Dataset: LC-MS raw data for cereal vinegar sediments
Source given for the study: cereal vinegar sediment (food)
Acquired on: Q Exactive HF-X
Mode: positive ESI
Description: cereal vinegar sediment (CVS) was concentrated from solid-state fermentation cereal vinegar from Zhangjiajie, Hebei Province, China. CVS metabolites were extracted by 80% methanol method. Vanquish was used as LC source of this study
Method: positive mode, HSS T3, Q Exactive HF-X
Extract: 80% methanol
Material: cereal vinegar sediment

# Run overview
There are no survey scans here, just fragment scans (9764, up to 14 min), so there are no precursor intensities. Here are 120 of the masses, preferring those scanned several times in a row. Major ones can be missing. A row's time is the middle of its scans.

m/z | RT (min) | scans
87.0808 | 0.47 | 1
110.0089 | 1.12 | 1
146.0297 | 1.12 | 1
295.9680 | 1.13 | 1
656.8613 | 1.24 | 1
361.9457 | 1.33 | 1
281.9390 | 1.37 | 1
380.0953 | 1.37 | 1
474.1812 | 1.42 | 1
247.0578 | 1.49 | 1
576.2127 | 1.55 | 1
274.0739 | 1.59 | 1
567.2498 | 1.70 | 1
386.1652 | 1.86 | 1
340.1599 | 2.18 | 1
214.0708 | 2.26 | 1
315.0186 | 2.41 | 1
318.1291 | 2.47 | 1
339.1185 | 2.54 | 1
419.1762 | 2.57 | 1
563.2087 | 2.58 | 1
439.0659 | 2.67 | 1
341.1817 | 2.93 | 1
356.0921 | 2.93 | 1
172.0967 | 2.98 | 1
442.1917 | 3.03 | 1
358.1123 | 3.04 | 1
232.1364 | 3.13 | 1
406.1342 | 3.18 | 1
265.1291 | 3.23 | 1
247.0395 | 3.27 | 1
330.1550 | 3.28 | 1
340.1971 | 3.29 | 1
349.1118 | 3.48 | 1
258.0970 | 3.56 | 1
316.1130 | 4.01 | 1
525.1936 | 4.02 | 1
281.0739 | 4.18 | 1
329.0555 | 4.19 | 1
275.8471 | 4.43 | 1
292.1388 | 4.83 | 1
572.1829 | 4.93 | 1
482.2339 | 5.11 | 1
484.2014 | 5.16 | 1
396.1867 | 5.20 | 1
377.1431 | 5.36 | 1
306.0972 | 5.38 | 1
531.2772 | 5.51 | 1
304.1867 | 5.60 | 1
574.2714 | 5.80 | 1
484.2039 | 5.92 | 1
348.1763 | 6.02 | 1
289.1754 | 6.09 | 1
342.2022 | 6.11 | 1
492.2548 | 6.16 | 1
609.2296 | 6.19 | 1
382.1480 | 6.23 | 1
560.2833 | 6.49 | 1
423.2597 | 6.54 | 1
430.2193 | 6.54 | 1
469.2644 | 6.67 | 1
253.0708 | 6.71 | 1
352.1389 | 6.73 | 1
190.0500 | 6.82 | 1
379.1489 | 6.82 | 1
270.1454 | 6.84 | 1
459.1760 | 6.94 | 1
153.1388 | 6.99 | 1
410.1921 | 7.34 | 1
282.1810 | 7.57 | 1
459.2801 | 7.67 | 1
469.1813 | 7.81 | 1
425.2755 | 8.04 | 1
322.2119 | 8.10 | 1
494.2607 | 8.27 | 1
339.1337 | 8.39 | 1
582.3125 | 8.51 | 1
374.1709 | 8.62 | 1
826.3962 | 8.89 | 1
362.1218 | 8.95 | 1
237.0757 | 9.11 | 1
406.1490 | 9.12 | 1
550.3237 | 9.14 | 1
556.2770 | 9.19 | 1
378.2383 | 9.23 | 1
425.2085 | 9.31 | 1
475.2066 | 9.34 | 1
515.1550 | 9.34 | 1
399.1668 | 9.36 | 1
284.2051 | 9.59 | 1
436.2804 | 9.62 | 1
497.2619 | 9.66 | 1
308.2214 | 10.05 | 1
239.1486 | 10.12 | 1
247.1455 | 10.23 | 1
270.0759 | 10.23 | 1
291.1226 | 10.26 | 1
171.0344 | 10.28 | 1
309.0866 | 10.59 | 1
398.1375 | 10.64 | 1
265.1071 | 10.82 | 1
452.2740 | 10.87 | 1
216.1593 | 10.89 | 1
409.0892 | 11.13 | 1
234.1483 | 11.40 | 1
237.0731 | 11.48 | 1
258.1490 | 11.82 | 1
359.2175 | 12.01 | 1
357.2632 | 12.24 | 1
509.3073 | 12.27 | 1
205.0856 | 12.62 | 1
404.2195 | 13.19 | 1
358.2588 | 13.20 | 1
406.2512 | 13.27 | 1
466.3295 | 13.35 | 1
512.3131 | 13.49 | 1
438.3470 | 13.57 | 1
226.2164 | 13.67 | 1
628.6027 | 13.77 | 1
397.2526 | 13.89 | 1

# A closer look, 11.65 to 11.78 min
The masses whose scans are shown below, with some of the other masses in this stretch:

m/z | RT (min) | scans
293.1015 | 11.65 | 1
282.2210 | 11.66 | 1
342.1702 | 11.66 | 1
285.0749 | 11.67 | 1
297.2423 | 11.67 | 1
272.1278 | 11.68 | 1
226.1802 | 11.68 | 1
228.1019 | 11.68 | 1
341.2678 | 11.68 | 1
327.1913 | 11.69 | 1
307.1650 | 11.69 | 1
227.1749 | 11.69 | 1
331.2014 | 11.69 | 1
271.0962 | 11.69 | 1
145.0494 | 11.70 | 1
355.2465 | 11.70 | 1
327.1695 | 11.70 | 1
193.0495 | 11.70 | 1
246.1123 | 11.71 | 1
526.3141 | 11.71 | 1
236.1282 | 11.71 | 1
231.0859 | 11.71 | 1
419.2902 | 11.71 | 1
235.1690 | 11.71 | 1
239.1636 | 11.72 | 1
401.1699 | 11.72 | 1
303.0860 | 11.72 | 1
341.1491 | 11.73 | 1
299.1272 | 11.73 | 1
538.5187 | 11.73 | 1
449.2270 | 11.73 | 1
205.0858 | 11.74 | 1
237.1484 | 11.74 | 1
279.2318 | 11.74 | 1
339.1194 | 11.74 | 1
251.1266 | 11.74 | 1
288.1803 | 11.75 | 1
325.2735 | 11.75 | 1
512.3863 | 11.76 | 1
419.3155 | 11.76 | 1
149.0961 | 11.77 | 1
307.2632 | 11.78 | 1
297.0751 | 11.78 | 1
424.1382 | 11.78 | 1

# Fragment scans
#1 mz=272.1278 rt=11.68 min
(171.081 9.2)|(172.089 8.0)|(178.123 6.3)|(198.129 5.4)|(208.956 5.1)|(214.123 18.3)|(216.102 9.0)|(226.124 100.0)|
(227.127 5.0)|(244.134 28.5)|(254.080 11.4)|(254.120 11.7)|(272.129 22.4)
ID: Composition C16H18NO3+; not identified further.
Annotated peaks: 272.129 precursor | 244.134 C15H18NO2+ | 226.124 C15H16NO+ | 216.102 C13H14NO2+ | 214.123 C14H16NO+ | 198.129 C14H16N+ | 171.081 C12H11O+

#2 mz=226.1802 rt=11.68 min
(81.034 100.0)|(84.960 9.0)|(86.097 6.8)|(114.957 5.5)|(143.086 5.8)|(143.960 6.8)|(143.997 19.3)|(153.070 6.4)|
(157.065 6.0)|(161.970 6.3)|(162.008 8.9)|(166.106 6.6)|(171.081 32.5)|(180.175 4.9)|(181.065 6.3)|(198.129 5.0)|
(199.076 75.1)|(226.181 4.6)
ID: Ion formula probably C13H24NO2+. Some main peaks are unassigned, so the spectrum may be mixed.

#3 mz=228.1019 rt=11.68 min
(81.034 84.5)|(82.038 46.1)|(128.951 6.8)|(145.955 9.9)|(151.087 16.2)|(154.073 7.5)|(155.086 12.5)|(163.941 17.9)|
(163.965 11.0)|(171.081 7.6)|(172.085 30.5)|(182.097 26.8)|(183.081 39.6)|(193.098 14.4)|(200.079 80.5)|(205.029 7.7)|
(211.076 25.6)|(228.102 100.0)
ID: [M+H-H2O]+ of C14H15NO3; a weak lead is 2-(furan-2-ylmethylamino)-3-phenylpropanoic acid, O=C(O)C(Cc1ccccc1)NCc1ccco1 or something close to it.

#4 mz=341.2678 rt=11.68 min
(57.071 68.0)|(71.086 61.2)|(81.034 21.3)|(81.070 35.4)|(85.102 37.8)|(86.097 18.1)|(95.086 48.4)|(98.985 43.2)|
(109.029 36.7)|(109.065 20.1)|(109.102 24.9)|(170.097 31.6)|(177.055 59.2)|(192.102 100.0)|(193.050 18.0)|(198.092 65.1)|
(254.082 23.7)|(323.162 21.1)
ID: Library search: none. Formula: undetermined. Fragments with one fitting formula: 109.102 C8H13+, 109.065 C7H9O+, 109.029 C6H5O2+, 95.086 C7H11+, 86.097 C5H12N+, 85.102 C6H13+, 81.070 C6H9+, 81.034 C5H5O+, 71.086 C5H11+.

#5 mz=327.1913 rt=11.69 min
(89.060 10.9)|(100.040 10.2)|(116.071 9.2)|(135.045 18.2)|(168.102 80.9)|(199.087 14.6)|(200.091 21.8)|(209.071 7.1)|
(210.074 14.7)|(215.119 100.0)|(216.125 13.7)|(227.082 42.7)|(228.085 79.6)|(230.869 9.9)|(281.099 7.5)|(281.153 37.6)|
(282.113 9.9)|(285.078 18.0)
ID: Ion formula probably C16H27N2O5+.

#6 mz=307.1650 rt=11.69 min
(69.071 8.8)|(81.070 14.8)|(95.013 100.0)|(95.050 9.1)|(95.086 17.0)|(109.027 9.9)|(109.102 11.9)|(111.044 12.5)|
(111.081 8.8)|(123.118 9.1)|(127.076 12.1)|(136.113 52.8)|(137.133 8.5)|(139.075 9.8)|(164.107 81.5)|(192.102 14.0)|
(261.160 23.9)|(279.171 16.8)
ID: Ion formula probably C16H23N2O4+. This ion alone may not settle the call.
Annotated peaks: 279.171 C15H23N2O3+ | 261.160 C15H21N2O2+ | 192.102 C11H14NO2+ | 164.107 C10H14NO+ | 139.075 C8H11O2+ | 137.133 C10H17+ | 136.113 C9H14N+ | 127.076 C7H11O2+ | 123.118 C9H15+ | 111.081 C7H11O+ | 111.044 C6H7O2+ | 109.102 C8H13+ | 95.086 C7H11+ | 95.050 C6H7O+ | 95.013 C5H3O2+ | 81.070 C6H9+ | 69.071 C5H9+

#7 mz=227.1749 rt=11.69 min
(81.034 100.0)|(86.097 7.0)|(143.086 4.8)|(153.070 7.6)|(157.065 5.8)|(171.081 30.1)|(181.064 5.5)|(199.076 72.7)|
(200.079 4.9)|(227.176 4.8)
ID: Likely formula C12H22N2O2 ([M+H]+, ion C12H23N2O2+).

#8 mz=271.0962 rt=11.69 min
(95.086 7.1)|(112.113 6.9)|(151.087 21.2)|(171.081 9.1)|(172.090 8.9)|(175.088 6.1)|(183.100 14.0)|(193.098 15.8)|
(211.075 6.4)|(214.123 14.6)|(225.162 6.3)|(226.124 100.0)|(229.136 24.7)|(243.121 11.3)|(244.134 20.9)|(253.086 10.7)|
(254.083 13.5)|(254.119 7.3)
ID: Ion formula probably C16H15O4+. Some main peaks are unassigned, so the spectrum may be mixed.

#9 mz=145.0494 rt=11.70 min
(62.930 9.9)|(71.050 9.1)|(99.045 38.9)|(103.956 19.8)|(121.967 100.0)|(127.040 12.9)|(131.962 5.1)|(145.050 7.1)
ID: Composition C6H9O4+; not identified further. Some main peaks are unassigned, so the spectrum may be mixed.

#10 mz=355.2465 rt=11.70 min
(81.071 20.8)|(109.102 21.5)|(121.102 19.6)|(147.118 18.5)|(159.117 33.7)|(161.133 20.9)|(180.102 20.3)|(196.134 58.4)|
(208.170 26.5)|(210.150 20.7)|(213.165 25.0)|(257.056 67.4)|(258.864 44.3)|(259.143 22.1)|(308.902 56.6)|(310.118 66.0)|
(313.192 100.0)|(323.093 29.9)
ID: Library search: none. Formula: undetermined. Fragments with one fitting formula: 161.133 C12H17+, 159.117 C12H15+, 147.118 C11H15+, 121.102 C9H13+, 109.102 C8H13+, 81.071 C6H9+.

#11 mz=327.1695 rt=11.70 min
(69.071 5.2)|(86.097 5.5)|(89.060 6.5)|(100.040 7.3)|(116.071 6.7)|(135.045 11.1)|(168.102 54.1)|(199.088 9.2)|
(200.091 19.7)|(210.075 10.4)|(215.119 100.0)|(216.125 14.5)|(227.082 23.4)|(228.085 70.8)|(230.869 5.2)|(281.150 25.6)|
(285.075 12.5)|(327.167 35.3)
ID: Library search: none. Formula: undetermined. Fragments with one fitting formula: 116.071 C5H10NO2+, 100.040 C4H6NO2+, 89.060 C4H9O2+, 86.097 C5H12N+.

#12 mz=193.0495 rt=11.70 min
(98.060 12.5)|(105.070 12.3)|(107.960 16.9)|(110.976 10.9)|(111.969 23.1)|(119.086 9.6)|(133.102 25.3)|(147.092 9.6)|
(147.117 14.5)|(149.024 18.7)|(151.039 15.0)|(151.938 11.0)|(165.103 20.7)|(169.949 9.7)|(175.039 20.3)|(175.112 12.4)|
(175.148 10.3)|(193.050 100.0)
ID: Ion formula probably C10H9O4+.

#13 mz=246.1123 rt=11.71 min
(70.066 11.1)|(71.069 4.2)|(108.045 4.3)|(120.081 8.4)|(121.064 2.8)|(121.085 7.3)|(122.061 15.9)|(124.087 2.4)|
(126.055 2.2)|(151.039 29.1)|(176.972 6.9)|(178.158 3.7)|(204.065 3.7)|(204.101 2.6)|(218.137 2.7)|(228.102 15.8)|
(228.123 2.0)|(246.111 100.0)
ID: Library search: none. Ranked ion formulas (unconfirmed): C14H16NO3+ 0.91. Top candidate: [M+H]+ of C14H15NO3. Assuming C14H16NO3+: peaks explained: 228.102 C14H14NO2+, 151.039 C8H7O3+, 126.055 C6H8NO2+, 122.061 C7H8NO+, 120.081 C8H10N+, 108.045 C6H6NO+, 70.066 C4H8N+. Losses from the precursor: H2O to 228.102, C3H6 to 204.065.

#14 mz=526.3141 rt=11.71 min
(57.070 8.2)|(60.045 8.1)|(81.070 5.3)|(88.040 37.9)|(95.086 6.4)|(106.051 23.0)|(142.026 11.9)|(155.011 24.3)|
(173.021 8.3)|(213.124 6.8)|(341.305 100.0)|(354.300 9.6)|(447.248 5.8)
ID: Composition C24H49NO9P+; not identified further.

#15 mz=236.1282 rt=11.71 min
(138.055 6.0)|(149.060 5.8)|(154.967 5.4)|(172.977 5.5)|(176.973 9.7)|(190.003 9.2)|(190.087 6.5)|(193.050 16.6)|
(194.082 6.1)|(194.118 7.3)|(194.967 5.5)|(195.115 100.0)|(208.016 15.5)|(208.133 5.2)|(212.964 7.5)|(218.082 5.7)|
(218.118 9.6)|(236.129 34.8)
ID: Ion formula probably C13H18NO3+. This spectrum alone may not be enough to confirm it.

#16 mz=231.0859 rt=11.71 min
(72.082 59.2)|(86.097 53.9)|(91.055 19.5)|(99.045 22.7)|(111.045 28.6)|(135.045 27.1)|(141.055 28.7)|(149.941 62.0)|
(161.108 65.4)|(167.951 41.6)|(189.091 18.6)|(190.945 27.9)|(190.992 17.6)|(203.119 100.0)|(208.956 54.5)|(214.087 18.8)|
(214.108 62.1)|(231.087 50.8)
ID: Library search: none. Formula: undetermined. Losses from the precursor: C5H8O4 to 99.045. Fragments with one fitting formula: 141.055 C7H9O3+, 111.045 C6H7O2+, 99.045 C5H7O2+, 91.055 C7H7+, 72.082 C4H10N+.

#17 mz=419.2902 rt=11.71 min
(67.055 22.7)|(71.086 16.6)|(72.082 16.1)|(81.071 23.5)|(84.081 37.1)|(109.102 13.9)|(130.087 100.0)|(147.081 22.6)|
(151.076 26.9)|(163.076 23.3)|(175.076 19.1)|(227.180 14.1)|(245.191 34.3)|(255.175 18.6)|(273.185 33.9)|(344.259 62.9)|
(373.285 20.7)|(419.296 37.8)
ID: Likely formula C24H38N2O4 ([M+H]+, ion C24H39N2O4+).
Annotated peaks: 419.296 precursor | 344.259 C22H34NO2+ | 273.185 C18H25O2+ | 255.175 C18H23O+ | 245.191 C17H25O+ | 227.180 C17H23+ | 175.076 C11H11O2+ | 163.076 C10H11O2+ | 151.076 C9H11O2+ | 147.081 C10H11O+ | 130.087 C6H12NO2+ | 109.102 C8H13+ | 84.081 C5H10N+ | 81.071 C6H9+ | 72.082 C4H10N+ | 71.086 C5H11+ | 67.055 C5H7+

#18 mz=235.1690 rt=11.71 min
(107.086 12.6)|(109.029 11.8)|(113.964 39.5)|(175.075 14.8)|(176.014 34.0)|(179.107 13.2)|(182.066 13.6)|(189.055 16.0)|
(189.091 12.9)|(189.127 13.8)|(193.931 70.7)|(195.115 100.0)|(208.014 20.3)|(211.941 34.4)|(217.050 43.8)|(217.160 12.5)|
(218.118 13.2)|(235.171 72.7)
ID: Ion formula probably C15H23O2+. Some main peaks are unassigned, so the spectrum may be mixed.

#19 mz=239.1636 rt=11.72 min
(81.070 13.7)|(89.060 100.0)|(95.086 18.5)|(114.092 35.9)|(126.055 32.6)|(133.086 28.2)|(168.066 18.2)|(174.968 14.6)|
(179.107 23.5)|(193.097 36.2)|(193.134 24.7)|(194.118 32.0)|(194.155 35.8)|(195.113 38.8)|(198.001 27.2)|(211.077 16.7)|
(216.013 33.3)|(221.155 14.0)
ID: Ion formula probably C14H23O3+.

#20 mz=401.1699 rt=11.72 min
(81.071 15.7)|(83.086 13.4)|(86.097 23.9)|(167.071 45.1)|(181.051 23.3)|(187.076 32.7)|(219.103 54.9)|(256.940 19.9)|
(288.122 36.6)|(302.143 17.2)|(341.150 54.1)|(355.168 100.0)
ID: Ion formula probably C21H25N2O6+.
Annotated peaks: 302.143 C20H18N2O+• | 219.103 C13H15O3+ | 187.076 C12H11O2+ | 181.051 C9H9O4+ | 167.071 C9H11O3+ | 86.097 C5H12N+ | 83.086 C6H11+ | 81.071 C6H9+

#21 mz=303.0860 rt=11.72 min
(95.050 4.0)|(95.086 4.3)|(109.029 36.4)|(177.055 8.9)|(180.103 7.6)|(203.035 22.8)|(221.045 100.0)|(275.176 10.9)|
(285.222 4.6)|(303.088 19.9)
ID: Likely formula C16H14O6 ([M+H]+, ion C16H15O6+).
Annotated peaks: 303.088 precursor | 221.045 C11H9O5+ | 203.035 C11H7O4+ | 177.055 C10H9O3+ | 109.029 C6H5O2+ | 95.050 C6H7O+

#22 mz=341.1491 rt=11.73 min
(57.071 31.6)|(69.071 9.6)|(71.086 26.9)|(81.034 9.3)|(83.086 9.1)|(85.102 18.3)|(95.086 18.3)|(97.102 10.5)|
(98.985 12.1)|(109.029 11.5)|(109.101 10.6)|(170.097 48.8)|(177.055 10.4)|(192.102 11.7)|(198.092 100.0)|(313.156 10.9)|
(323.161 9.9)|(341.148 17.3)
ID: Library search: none. Formula: undetermined. Losses from the precursor: CO to 313.156. Fragments with one fitting formula: 170.097 C12H12N+, 109.101 C8H13+, 109.029 C6H5O2+, 97.102 C7H13+, 95.086 C7H11+, 85.102 C6H13+, 83.086 C6H11+, 81.034 C5H5O+, 71.086 C5H11+, 69.071 C5H9+.

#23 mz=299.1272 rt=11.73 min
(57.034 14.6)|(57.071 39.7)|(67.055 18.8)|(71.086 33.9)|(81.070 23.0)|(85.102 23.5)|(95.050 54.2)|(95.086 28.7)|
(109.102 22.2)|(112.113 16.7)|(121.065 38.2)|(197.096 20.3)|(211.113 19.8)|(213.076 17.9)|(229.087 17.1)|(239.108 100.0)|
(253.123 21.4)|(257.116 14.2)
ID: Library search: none. Formula: undetermined. Losses from the precursor: CH2O2 to 253.123, C2H4O2 to 239.108. Fragments with one fitting formula: 121.065 C8H9O+, 112.113 C7H14N+, 109.102 C8H13+, 95.086 C7H11+, 95.050 C6H7O+, 85.102 C6H13+, 81.070 C6H9+, 71.086 C5H11+, 67.055 C5H7+, 57.034 C3H5O+.

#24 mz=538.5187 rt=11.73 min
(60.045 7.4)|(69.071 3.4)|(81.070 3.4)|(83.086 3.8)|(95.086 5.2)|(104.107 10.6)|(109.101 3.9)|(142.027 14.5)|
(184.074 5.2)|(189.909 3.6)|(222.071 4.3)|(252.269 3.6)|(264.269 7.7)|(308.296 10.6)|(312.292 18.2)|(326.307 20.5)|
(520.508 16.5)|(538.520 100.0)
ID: Composition C34H68NO3+; not identified further.
Annotated peaks: 538.520 precursor | 326.307 C20H40NO2+ | 312.292 C19H38NO2+ | 308.296 C20H38NO+ | 252.269 C17H34N+ | 109.101 C8H13+ | 104.107 C5H14NO+ | 95.086 C7H11+ | 83.086 C6H11+ | 81.070 C6H9+ | 69.071 C5H9+ | 60.045 C2H6NO+

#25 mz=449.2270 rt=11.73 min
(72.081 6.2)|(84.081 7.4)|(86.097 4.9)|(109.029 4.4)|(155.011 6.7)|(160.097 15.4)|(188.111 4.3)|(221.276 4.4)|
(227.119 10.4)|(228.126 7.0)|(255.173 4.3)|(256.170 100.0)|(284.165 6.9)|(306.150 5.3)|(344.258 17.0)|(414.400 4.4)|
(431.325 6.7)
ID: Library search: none. Formula: undetermined. Fragments with one fitting formula: 84.081 C5H10N+, 72.081 C4H10N+.

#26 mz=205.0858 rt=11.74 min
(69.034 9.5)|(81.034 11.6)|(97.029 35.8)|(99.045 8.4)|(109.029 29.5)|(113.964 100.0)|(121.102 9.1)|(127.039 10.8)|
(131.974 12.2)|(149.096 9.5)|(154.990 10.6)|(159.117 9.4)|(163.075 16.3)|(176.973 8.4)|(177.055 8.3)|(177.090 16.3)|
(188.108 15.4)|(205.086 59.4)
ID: Ion formula probably C12H13O3+.

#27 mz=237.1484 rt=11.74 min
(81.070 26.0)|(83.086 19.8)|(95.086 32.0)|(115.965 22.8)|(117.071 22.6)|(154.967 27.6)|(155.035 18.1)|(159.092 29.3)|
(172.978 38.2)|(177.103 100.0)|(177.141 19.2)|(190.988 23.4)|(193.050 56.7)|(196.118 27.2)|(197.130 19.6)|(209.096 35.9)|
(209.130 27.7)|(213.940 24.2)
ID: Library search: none. Formula: undetermined. Fragments with one fitting formula: 117.071 C9H9+, 95.086 C7H11+, 83.086 C6H11+, 81.070 C6H9+.

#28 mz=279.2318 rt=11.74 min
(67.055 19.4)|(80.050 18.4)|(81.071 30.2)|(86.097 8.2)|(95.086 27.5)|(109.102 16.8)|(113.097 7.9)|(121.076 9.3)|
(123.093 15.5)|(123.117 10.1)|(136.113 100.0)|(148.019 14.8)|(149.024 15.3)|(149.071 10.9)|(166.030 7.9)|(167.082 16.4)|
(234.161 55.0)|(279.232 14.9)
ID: Ion formula probably C18H31O2+. This spectrum alone may not be enough to confirm it.

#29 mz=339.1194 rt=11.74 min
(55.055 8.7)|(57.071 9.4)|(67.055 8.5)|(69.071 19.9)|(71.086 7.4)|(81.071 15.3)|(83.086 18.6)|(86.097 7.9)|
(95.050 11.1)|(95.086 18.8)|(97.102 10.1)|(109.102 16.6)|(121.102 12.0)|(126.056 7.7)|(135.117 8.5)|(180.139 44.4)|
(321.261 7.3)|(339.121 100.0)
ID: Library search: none. Formula: undetermined. Fragments with one fitting formula: 135.117 C10H15+, 126.056 C6H8NO2+, 121.102 C9H13+, 109.102 C8H13+, 97.102 C7H13+, 95.086 C7H11+, 95.050 C6H7O+, 86.097 C5H12N+, 83.086 C6H11+, 81.071 C6H9+, 71.086 C5H11+.

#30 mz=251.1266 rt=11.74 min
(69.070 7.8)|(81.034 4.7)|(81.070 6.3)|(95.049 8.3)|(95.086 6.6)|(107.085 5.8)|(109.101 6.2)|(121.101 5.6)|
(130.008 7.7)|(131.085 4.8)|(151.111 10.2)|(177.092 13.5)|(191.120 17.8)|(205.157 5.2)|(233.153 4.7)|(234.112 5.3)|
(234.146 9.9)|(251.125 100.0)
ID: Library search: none. Formula: undetermined. Fragments with one fitting formula: 121.101 C9H13+, 109.101 C8H13+, 95.086 C7H11+, 81.070 C6H9+, 81.034 C5H5O+, 69.070 C5H9+.

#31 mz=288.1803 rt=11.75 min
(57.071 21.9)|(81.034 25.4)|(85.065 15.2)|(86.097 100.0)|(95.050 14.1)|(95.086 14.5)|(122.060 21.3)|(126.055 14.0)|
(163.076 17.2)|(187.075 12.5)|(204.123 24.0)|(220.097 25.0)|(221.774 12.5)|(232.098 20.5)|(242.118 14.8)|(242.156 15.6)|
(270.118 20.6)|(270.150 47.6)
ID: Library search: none. Formula: undetermined. Fragments with one fitting formula: 126.055 C6H8NO2+, 95.086 C7H11+, 95.050 C6H7O+, 86.097 C5H12N+, 85.065 C5H9O+, 81.034 C5H5O+, 57.071 C4H9+.

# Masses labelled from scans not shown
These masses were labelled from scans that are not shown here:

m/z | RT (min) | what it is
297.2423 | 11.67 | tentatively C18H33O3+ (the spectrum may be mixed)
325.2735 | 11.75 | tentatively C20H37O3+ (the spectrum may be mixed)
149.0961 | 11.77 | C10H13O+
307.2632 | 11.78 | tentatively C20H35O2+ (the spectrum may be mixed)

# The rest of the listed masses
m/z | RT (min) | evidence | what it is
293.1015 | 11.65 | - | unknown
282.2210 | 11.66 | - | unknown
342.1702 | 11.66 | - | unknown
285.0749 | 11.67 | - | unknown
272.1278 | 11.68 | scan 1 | C16H18NO3+
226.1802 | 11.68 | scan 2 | tentatively C13H24NO2+ (the spectrum may be mixed)
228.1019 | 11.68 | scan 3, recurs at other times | tentatively 2-(furan-2-ylmethylamino)-3-phenylpropanoic acid or an isomer, C14H15NO3 [M+H-H2O]+ (perhaps background, or a peak's tail)
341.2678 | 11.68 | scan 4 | unknown
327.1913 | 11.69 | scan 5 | tentatively C16H27N2O5+
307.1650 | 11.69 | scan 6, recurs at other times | tentatively C16H23N2O4+ (perhaps background, or a peak's tail)
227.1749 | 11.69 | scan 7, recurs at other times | probably C12H22N2O2 [M+H]+ (perhaps background, or a peak's tail)
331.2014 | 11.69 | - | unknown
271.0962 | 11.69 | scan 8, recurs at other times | tentatively C16H15O4+ (the spectrum may be mixed) (perhaps background, or a peak's tail)
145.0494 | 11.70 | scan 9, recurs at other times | probably C6H9O4+ (the spectrum may be mixed) (perhaps background, or a peak's tail)
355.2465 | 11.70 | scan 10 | unknown
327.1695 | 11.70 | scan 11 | unknown
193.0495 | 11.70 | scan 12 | tentatively C10H9O4+
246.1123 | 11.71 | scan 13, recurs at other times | unknown (perhaps background, or a peak's tail)
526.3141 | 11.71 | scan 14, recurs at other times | probably C24H49NO9P+ (perhaps background, or a peak's tail)
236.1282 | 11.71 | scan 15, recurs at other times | tentatively C13H18NO3+ (perhaps background, or a peak's tail)
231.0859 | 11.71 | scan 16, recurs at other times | unknown (perhaps background, or a peak's tail)
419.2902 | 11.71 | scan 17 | probably C24H38N2O4 [M+H]+
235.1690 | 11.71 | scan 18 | tentatively C15H23O2+ (the spectrum may be mixed)
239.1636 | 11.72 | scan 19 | tentatively C14H23O3+
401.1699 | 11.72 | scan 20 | tentatively C21H25N2O6+
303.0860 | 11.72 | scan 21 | probably C16H14O6 [M+H]+
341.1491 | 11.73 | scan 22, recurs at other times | unknown (perhaps background, or a peak's tail)
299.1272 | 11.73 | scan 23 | unknown
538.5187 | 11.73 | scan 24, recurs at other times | C34H68NO3+ (perhaps background, or a peak's tail)
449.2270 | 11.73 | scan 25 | unknown
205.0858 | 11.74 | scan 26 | tentatively C12H13O3+
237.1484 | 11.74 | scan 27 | unknown
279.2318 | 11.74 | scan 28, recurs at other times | tentatively C18H31O2+ (perhaps background, or a peak's tail)
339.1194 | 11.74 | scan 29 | unknown
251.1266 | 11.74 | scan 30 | unknown
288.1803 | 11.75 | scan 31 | unknown
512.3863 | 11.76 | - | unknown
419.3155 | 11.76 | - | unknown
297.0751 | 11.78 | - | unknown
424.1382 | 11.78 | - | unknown